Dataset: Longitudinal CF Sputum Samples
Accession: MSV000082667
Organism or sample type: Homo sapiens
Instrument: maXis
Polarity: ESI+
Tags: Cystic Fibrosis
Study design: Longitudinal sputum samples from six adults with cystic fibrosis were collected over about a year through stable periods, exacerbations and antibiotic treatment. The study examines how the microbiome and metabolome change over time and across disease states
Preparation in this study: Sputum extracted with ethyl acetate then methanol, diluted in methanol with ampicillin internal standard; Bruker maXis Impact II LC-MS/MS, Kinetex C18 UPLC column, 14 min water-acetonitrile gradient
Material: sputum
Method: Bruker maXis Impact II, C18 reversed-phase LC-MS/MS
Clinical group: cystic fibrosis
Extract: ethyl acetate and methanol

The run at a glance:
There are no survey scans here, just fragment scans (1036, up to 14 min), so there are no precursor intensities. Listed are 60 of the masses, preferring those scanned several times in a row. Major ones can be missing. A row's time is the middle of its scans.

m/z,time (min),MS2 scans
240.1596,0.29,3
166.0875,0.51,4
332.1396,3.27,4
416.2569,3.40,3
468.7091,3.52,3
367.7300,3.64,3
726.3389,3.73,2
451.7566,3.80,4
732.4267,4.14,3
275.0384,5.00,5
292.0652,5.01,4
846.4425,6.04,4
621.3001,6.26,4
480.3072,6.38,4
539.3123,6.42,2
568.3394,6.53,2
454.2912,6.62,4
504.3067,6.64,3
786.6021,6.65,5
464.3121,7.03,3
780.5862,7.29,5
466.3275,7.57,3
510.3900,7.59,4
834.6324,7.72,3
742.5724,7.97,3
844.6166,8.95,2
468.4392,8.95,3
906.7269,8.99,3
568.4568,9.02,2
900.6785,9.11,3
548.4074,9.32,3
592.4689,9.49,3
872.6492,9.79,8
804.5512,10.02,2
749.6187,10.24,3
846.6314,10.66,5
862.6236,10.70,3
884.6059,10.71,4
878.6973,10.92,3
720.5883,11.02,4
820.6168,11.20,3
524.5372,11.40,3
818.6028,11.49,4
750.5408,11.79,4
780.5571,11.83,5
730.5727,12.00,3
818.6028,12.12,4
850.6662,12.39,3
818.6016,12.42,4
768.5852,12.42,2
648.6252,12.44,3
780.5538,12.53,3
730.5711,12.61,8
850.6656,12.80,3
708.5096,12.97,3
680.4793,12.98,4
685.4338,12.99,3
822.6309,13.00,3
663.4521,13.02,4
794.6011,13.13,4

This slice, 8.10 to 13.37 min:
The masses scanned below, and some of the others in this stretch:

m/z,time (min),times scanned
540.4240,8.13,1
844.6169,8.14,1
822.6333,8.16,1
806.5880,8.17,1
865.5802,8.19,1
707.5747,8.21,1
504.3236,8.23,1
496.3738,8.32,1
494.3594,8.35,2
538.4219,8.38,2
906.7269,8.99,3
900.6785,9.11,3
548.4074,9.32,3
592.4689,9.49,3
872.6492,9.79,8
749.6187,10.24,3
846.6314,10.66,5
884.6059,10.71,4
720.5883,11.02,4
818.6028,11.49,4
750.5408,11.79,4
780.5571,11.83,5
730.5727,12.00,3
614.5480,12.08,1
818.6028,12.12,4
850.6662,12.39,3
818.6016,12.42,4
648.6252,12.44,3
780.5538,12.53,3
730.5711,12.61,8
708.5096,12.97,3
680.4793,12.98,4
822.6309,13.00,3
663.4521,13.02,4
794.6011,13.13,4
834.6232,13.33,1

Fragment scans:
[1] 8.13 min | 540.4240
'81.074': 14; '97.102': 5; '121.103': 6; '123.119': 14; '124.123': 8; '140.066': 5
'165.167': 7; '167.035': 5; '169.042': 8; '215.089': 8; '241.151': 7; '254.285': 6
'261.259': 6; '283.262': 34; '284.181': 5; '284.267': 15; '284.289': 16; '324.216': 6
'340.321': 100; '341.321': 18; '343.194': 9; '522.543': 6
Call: Best ion formula, uncertain: C31H58NO6+.

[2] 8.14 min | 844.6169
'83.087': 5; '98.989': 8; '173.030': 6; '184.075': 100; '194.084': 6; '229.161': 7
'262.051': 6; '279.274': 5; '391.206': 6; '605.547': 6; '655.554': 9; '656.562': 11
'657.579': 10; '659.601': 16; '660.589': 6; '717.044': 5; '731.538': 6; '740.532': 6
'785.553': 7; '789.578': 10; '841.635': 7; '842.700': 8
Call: A weak lead: PC O-42:8, C50H86NO7P, [M+H]+. A better scan would help confirm this.

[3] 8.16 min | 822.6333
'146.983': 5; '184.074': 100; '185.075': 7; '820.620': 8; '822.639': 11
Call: The ion is C48H89NO7P+. A better scan would help confirm this.

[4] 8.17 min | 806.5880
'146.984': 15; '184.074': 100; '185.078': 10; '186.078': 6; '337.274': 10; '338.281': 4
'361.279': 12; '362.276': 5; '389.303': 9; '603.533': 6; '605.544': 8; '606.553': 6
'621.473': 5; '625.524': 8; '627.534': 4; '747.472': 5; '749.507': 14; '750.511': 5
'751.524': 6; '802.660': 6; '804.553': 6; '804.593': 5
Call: Best ion formula, uncertain: C43H85NO10P+. A better scan would help confirm this.

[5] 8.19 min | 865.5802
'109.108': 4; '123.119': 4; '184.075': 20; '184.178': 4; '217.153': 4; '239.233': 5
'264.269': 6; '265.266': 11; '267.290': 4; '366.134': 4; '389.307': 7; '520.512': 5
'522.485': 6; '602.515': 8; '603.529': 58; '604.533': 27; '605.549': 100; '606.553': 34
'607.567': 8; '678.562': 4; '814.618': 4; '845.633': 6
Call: Fragment formulas: 603.529 C35H71O7+, 389.307 C25H41O3+, 123.119 C9H15+. Best ion formula, uncertain: C45H86O13P+.

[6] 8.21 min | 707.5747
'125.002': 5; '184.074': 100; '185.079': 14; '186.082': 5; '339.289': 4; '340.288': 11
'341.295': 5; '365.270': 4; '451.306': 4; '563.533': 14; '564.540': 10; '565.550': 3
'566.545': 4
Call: A weak lead: PC O-31:0, C39H80NO7P, [M+H]+. The selected precursor is its M+1 isotope peak.

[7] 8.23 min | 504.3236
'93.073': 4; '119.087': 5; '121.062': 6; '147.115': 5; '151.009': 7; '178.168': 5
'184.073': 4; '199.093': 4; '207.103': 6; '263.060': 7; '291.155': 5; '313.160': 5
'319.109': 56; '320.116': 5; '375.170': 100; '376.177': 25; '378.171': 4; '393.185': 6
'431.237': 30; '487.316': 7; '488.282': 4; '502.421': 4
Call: Best ion formula, uncertain: C29H47NO4P+. Another ion of the same compound would help confirm this.

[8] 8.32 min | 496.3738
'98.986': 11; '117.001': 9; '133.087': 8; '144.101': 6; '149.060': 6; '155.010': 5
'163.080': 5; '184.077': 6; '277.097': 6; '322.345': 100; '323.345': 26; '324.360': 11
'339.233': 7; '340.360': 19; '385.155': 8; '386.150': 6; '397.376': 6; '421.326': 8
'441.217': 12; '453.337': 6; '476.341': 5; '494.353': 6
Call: The ion is C25H55NO6P+. A better scan would help confirm this.

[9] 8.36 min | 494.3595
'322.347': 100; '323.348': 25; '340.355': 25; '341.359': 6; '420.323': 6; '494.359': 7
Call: The ion is C25H53NO6P+. A better scan would help confirm this.

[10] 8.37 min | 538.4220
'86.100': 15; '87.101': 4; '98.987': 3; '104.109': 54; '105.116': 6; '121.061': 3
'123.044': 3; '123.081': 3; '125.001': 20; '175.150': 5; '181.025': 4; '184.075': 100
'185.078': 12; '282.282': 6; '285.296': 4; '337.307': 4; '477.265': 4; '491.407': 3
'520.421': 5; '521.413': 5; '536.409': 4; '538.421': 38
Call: A weak lead: LPC O-20:0, C28H60NO6P, [M+H]+.

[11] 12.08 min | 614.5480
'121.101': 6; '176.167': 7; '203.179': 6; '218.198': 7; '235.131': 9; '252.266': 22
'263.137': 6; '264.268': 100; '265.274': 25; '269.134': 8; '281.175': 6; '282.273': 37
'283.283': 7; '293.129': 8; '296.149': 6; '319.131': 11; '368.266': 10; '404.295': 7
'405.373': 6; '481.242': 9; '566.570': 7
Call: Best ion formula, uncertain: C40H72NO3+.

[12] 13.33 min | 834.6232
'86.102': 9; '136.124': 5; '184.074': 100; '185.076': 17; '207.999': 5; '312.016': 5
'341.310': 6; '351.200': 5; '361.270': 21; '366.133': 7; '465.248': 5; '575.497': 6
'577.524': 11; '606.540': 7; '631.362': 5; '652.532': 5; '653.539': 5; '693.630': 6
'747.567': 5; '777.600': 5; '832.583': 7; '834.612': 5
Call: Best ion formula, uncertain: C45H89NO10P+. The call may need more than this one scan.

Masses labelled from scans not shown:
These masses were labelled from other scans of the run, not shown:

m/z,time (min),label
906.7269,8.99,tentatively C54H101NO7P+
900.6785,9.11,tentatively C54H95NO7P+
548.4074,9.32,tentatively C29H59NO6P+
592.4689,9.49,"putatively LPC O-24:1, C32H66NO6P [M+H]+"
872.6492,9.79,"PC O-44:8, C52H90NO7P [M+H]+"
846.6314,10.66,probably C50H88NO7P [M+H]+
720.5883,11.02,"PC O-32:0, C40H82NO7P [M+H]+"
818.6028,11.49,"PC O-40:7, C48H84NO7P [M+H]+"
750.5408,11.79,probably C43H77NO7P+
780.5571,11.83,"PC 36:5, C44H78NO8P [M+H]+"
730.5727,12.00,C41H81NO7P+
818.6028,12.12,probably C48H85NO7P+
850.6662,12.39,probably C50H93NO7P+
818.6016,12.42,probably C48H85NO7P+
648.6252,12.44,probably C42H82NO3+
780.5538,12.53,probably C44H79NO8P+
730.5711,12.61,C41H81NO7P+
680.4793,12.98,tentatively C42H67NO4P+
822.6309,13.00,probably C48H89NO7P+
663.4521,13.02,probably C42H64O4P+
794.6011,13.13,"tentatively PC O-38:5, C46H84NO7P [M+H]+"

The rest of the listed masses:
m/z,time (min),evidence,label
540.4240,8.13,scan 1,tentatively C31H58NO6+
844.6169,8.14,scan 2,"tentatively PC O-42:8, C50H86NO7P [M+H]+"
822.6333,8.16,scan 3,probably C48H89NO7P+
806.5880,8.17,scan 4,tentatively C43H85NO10P+
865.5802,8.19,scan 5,tentatively C45H86O13P+
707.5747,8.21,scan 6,perhaps an isotope peak of C39H81NO7P+
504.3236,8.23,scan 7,tentatively C29H47NO4P+
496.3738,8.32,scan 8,probably C25H55NO6P+
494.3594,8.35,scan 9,probably C25H53NO6P+
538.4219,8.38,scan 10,"tentatively LPC O-20:0, C28H60NO6P [M+H]+"
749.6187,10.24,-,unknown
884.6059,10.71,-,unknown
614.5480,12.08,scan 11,tentatively C40H72NO3+
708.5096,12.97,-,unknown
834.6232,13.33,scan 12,tentatively C45H89NO10P+